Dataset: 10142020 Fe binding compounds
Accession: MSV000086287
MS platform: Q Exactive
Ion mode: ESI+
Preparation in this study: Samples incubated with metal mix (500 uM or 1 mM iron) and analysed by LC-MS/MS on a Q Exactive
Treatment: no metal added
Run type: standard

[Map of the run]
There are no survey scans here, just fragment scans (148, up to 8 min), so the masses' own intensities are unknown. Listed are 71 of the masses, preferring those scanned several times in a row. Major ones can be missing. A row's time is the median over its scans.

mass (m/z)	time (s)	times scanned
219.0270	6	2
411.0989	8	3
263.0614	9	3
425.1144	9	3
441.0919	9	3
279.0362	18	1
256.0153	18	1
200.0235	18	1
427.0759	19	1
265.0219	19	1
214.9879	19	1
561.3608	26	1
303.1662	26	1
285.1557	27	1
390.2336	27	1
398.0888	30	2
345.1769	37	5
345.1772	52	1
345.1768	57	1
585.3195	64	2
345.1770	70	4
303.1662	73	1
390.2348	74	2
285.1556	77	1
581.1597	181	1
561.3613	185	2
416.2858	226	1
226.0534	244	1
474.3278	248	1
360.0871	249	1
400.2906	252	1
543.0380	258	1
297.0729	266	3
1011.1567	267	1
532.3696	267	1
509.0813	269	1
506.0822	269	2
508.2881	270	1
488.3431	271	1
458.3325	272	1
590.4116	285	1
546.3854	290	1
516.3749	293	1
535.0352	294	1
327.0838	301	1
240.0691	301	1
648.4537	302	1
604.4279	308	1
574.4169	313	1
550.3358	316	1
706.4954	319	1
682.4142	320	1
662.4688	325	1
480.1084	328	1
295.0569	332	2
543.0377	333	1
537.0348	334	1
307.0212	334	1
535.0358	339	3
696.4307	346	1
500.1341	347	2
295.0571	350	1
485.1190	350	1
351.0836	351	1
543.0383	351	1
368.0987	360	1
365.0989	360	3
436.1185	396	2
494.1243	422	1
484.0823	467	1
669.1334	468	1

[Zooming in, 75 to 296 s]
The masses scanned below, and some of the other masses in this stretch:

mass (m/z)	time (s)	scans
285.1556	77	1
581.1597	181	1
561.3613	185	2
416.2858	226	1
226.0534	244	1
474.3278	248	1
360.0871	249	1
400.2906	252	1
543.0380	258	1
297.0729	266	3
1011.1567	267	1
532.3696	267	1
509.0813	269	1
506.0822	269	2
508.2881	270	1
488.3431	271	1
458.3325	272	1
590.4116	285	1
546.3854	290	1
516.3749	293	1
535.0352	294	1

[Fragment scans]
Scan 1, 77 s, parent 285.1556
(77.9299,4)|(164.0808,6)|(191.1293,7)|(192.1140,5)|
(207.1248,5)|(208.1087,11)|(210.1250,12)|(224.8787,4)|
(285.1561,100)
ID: Ion formula C12H21N4O4+; adduct and structure open. Another ion of the same compound would help confirm this.
Annotated peaks:
- 192.1140: C10H14N3O+ (C2H7NO3 lost)
- 207.1248: C10H15N4O+ (C2H6O3 lost)
- 208.1087: C10H14N3O2+ (C2H7NO2 lost)
- 210.1250: C10H16N3O2+ (C2H5NO2 lost)
- 285.1561: precursor

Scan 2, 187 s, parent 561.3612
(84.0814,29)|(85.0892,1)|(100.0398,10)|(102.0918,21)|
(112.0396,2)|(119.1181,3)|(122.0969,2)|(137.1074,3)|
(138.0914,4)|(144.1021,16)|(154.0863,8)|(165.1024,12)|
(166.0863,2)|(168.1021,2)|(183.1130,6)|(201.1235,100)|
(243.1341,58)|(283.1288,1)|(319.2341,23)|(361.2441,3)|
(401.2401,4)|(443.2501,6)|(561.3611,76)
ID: [M+H]+ of deferoxamine (C25H48N6O8); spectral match. CC(=O)N(O)CCCCCNC(=O)CCC(=O)N(O)CCCCCNC(=O)CCC(=O)N(O)CCCCCN. Belongs to Organic acids and derivatives > Carboxylic acids and derivatives.
Annotated peaks:
- 84.0814: C5H10N+
- 100.0398: C4H6NO2+
- 102.0918: C5H12NO+
- 112.0396: C5H6NO2+
- 119.1181: C5H15N2O+ (piece *N(O)CCCCCN)
- 138.0914: C8H12NO+
- 144.1021: C7H14NO2+ (piece *CCCCCN(O)C(C)=O)
- 154.0863: C8H12NO2+
- 165.1024: C9H13N2O+
- 168.1021: C9H14NO2+
- 183.1130: C9H15N2O2+
- 201.1235: C9H17N2O3+
- 243.1341: C11H19N2O4+ (piece *C(=O)CCC(=O)NCCCCCN(O)C(C)=O)
- 319.2341: C14H31N4O4+ (piece *N(O)CCCCCNC(=O)CCC(=O)N(O)CCCCCN)
- 361.2441: C16H33N4O5+
- 401.2401: C18H33N4O6+ (C7H16N2O2 lost)
- 443.2501: C20H35N4O7+ (C5H14N2O lost)
- 561.3611: precursor

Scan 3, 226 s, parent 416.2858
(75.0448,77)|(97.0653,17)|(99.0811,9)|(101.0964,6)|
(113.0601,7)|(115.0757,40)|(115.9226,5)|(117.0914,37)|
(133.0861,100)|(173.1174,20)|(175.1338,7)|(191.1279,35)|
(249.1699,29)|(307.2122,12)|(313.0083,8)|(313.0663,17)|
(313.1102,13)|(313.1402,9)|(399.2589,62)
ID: Ion C18H42NO9+, likely [M+NH4]+ of C18H38O9; structure open.
Annotated peaks:
- 75.0448: C3H7O2+
- 97.0653: C6H9O+
- 99.0811: C6H11O+
- 101.0964: C6H13O+
- 113.0601: C6H9O2+
- 115.0757: C6H11O2+
- 117.0914: C6H13O2+
- 133.0861: C6H13O3+
- 173.1174: C9H17O3+
- 175.1338: C9H19O3+
- 191.1279: C9H19O4+
- 307.2122: C15H31O6+
- 399.2589: C18H39O9+ (NH3 lost)

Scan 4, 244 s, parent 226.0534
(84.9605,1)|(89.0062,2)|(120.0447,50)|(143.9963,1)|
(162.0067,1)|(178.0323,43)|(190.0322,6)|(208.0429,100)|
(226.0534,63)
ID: Ion C10H12NO3S+, likely [M+H]+ of C10H11NO3S; structure open.
Candidates for C10H11NO3S [M+H]+, with the chance of each:
- OCC1N=C(c2ccccc2O)SC1O (in silico) 5%
- Oc1ccccc1C1=NC(C(O)O)CS1 (in silico) 4%
- OCC1(O)CSC(c2ccccc2O)=N1 (in silico) 3%
- none of these 88%
Annotated peaks:
- 120.0447: C7H6NO+ (C3H6O2S lost)
- 178.0323: C9H8NOS+ (CH4O2 lost)
- 190.0322: C10H8NOS+ (2 H2O lost)
- 208.0429: C10H10NO2S+ (H2O lost)
- 226.0534: precursor

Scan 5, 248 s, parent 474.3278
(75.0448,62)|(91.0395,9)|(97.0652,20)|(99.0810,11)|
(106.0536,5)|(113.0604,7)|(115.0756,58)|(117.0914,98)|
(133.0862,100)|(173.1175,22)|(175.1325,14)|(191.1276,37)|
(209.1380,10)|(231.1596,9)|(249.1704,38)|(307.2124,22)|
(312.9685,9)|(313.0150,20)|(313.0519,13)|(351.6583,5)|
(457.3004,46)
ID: Ion C21H48NO10+, likely [M+NH4]+ of C21H44O10; structure open.
Annotated peaks:
- 75.0448: C3H7O2+
- 91.0395: C3H7O3+
- 97.0652: C6H9O+
- 99.0810: C6H11O+
- 113.0604: C6H9O2+
- 115.0756: C6H11O2+
- 117.0914: C6H13O2+
- 133.0862: C6H13O3+
- 173.1175: C9H17O3+
- 191.1276: C9H19O4+
- 231.1596: C12H23O4+
- 249.1704: C12H25O5+
- 457.3004: C21H45O10+ (NH3 lost)

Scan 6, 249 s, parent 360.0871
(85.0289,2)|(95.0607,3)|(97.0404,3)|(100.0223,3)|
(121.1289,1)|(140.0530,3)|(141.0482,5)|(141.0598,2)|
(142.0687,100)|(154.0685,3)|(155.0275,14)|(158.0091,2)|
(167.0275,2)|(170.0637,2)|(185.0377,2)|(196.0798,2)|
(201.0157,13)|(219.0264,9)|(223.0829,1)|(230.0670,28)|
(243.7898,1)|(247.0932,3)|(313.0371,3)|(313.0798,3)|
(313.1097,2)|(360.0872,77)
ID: Formula candidates: C13H18N3O7S+ 0.22.

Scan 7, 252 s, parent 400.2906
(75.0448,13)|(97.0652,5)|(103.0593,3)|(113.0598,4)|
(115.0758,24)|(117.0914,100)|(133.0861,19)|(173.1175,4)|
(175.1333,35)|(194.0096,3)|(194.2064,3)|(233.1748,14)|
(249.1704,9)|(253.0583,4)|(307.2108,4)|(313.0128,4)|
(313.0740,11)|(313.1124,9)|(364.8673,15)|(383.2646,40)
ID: Ion C18H42NO8+, likely [M+NH4]+ of C18H38O8; structure open.
Candidates for C18H38O8 [M+NH4]+, with the chance of each:
- CC(CO)OCC(C)OCC(C)OCC(C)OCC(C)OCC(O)CO (in silico) 7%
- CC(O)COC(C)COC(C)COC(C)COC(C)COCC(O)CO (in silico) 4%
- none of these 89%
Annotated peaks:
- 75.0448: C3H7O2+
- 97.0652: C6H9O+
- 115.0758: C6H11O2+
- 117.0914: C6H13O2+
- 133.0861: C6H13O3+
- 173.1175: C9H17O3+
- 175.1333: C9H19O3+
- 383.2646: C18H39O8+ (NH3 lost)

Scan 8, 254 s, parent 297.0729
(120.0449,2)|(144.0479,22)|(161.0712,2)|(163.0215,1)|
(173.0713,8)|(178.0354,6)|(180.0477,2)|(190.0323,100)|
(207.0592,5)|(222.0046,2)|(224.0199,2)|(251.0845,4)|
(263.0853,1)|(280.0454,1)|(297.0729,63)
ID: Likely OCC1CSC(C2CSC(c3ccccc3O)=N2)N1 (C13H16N2O2S2, [M+H]+). Likely class: Phenols.
Candidates for C13H16N2O2S2 [M+H]+, with the chance of each:
- OCC1CSC(C2CSC(c3ccccc3O)=N2)N1 78%
- none of these 22%
Annotated peaks:
- 144.0479: C6H10NOS+ (C7H7NOS lost)
- 173.0713: C10H9N2O+ (C3H8OS2 lost)
- 178.0354: C6H12NOS2+ (C7H5NO lost)
- 190.0323: C10H8NOS+ (C3H9NOS lost)
- 207.0592: C10H11N2OS+ (C3H6OS lost)
- 251.0845: C12H15N2O2S+ (CH2S lost)
- 297.0729: precursor

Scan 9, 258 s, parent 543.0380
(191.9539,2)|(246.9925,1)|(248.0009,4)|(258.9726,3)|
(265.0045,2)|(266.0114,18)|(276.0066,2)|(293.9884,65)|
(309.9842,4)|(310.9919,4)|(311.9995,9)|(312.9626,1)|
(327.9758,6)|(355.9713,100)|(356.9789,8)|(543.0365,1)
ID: Likely inorganic or metal-containing ion.

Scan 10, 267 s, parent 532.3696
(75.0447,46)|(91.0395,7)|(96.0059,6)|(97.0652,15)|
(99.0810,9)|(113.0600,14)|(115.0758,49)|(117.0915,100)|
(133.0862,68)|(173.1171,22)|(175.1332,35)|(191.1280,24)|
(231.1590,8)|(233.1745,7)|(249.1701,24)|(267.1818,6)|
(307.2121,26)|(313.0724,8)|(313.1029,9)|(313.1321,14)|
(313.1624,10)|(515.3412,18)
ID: Ion C24H54NO11+, likely [M+NH4]+ of C24H50O11; structure open.
Annotated peaks:
- 75.0447: C3H7O2+
- 91.0395: C3H7O3+
- 97.0652: C6H9O+
- 99.0810: C6H11O+
- 113.0600: C6H9O2+
- 115.0758: C6H11O2+
- 117.0915: C6H13O2+
- 133.0862: C6H13O3+
- 173.1171: C9H17O3+
- 175.1332: C9H19O3+
- 191.1280: C9H19O4+
- 231.1590: C12H23O4+
- 233.1745: C12H25O4+
- 249.1701: C12H25O5+
- 267.1818: C12H27O6+

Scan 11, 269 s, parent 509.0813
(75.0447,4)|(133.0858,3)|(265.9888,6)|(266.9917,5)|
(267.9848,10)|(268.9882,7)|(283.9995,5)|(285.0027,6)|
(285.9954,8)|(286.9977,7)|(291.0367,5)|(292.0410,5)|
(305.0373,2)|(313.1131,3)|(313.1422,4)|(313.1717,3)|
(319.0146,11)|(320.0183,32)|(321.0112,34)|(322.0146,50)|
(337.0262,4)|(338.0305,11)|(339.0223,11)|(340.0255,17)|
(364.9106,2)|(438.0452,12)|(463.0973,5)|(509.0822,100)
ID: Fragments with one fitting formula: 75.0447 C3H7O2+. Formula candidates: C14H24N4NaO11P2+ 0.26.

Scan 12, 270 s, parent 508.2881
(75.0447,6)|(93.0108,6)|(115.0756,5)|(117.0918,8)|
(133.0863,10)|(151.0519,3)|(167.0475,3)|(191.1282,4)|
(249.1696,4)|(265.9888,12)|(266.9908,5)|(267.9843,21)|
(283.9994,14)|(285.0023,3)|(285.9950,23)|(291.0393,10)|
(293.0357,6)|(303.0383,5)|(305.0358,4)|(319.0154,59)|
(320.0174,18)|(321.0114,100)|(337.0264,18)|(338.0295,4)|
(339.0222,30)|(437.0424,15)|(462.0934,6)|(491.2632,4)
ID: Fragments with one fitting formula: 117.0918 C6H13O2+, 75.0447 C3H7O2+.

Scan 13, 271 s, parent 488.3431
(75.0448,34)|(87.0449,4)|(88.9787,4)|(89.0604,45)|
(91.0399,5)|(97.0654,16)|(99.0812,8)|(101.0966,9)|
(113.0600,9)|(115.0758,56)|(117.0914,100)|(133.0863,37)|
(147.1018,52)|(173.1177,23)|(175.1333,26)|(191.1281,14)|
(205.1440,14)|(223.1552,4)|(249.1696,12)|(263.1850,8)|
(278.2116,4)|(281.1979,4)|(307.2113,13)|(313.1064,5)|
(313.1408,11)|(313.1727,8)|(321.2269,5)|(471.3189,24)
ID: Ion C22H50NO10+, likely [M+NH4]+ of C22H46O10; structure open.
Annotated peaks:
- 75.0448: C3H7O2+
- 87.0449: C4H7O2+
- 89.0604: C4H9O2+
- 91.0399: C3H7O3+
- 97.0654: C6H9O+
- 99.0812: C6H11O+
- 101.0966: C6H13O+
- 113.0600: C6H9O2+
- 115.0758: C6H11O2+
- 117.0914: C6H13O2+
- 133.0863: C6H13O3+
- 147.1018: C7H15O3+
- 173.1177: C9H17O3+
- 175.1333: C9H19O3+
- 191.1281: C9H19O4+
- 205.1440: C10H21O4+
- 249.1696: C12H25O5+
- 263.1850: C13H27O5+
- 281.1979: C13H29O6+
- 471.3189: C22H47O10+ (NH3 lost)

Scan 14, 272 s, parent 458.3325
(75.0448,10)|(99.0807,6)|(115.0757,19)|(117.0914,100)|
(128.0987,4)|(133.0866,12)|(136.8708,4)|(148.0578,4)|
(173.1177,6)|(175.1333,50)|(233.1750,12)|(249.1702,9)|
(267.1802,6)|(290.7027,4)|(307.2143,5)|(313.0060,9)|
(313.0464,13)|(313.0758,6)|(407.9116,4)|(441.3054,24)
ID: Ion C21H48NO9+, likely [M+NH4]+ of C21H44O9; structure open.
Candidates for C21H44O9 [M+NH4]+, with the chance of each:
- CC(CO)OCC(C)OCC(C)OCC(C)OCC(C)OCC(C)OCC(O)CO 15%
- CC(O)COC(C)COC(C)COC(C)COC(C)COC(C)COCC(O)CO 6%
- none of these 79%
Annotated peaks:
- 75.0448: C3H7O2+
- 99.0807: C6H11O+
- 115.0757: C6H11O2+
- 117.0914: C6H13O2+
- 133.0866: C6H13O3+
- 173.1177: C9H17O3+
- 175.1333: C9H19O3+
- 233.1750: C12H25O4+
- 249.1702: C12H25O5+
- 267.1802: C12H27O6+ (C9H21NO3 lost)
- 441.3054: C21H45O9+ (NH3 lost)

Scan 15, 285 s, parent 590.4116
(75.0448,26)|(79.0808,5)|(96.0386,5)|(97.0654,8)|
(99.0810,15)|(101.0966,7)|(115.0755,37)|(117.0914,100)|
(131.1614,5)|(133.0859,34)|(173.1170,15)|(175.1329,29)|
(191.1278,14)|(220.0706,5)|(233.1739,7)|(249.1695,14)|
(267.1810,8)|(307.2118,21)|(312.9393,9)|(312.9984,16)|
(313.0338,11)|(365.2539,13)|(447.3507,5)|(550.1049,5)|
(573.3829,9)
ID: Ion C27H60NO12+, likely [M+NH4]+ of C27H56O12; structure open. Likely class: Glycerolipids.
Annotated peaks:
- 75.0448: C3H7O2+
- 97.0654: C6H9O+
- 99.0810: C6H11O+
- 101.0966: C6H13O+
- 115.0755: C6H11O2+
- 117.0914: C6H13O2+
- 133.0859: C6H13O3+
- 173.1170: C9H17O3+
- 175.1329: C9H19O3+
- 191.1278: C9H19O4+
- 249.1695: C12H25O5+
- 267.1810: C12H27O6+
- 307.2118: C15H31O6+

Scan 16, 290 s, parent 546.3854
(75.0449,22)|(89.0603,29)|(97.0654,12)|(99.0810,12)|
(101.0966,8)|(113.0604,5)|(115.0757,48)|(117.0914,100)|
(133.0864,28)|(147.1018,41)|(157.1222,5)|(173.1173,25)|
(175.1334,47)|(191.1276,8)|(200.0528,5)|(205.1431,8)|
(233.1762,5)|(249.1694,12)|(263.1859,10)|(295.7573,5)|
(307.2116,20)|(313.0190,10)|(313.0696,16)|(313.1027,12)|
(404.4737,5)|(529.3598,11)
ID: Ion C25H56NO11+, likely [M+NH4]+ of C25H52O11; structure open.
Annotated peaks:
- 75.0449: C3H7O2+
- 89.0603: C4H9O2+
- 97.0654: C6H9O+
- 99.0810: C6H11O+
- 101.0966: C6H13O+
- 113.0604: C6H9O2+
- 115.0757: C6H11O2+
- 117.0914: C6H13O2+
- 133.0864: C6H13O3+
- 147.1018: C7H15O3+
- 157.1222: C9H17O2+
- 173.1173: C9H17O3+
- 175.1334: C9H19O3+
- 191.1276: C9H19O4+
- 205.1431: C10H21O4+
- 233.1762: C12H25O4+
- 249.1694: C12H25O5+
- 263.1859: C13H27O5+
- 529.3598: C25H53O11+ (NH3 lost)

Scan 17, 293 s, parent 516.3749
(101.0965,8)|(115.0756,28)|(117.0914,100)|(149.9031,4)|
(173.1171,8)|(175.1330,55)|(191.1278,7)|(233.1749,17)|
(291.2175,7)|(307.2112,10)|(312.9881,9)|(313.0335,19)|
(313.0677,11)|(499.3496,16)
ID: Ion C24H54NO10+, likely [M+NH4]+ of C24H50O10; structure open.
Annotated peaks:
- 101.0965: C6H13O+
- 115.0756: C6H11O2+
- 117.0914: C6H13O2+
- 173.1171: C9H17O3+
- 175.1330: C9H19O3+
- 191.1278: C9H19O4+
- 233.1749: C12H25O4+
- 499.3496: C24H51O10+ (NH3 lost)

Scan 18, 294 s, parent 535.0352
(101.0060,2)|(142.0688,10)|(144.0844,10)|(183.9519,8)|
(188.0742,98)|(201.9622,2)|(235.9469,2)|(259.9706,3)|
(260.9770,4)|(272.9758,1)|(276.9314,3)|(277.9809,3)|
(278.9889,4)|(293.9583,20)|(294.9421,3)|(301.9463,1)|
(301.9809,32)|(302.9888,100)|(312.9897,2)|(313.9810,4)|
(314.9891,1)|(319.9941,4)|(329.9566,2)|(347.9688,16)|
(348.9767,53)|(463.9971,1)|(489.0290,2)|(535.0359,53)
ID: Formula candidates: C14H19N2O18S+ 0.20.

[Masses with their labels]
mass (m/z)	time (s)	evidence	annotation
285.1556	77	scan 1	probably C12H21N4O4+
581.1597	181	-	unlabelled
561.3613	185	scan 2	putatively deferoxamine, C25H48N6O8 [M+H]+
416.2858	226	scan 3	probably C18H38O9 [M+NH4]+
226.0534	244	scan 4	probably C10H11NO3S [M+H]+
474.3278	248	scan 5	probably C21H44O10 [M+NH4]+
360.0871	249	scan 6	unlabelled
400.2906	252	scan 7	probably C18H38O8 [M+NH4]+
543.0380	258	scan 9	probably an inorganic or metal-containing ion
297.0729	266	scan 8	likely OCC1CSC(C2CSC(c3ccccc3O)=N2)N1, C13H16N2O2S2 [M+H]+
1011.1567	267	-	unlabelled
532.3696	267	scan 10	probably C24H50O11 [M+NH4]+
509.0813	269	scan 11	unlabelled
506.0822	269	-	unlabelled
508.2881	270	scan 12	unlabelled
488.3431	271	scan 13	probably C22H46O10 [M+NH4]+
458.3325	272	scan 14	probably C21H44O9 [M+NH4]+
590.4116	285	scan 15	probably C27H56O12 [M+NH4]+
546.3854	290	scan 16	probably C25H52O11 [M+NH4]+
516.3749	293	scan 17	probably C24H50O10 [M+NH4]+
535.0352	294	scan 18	unlabelled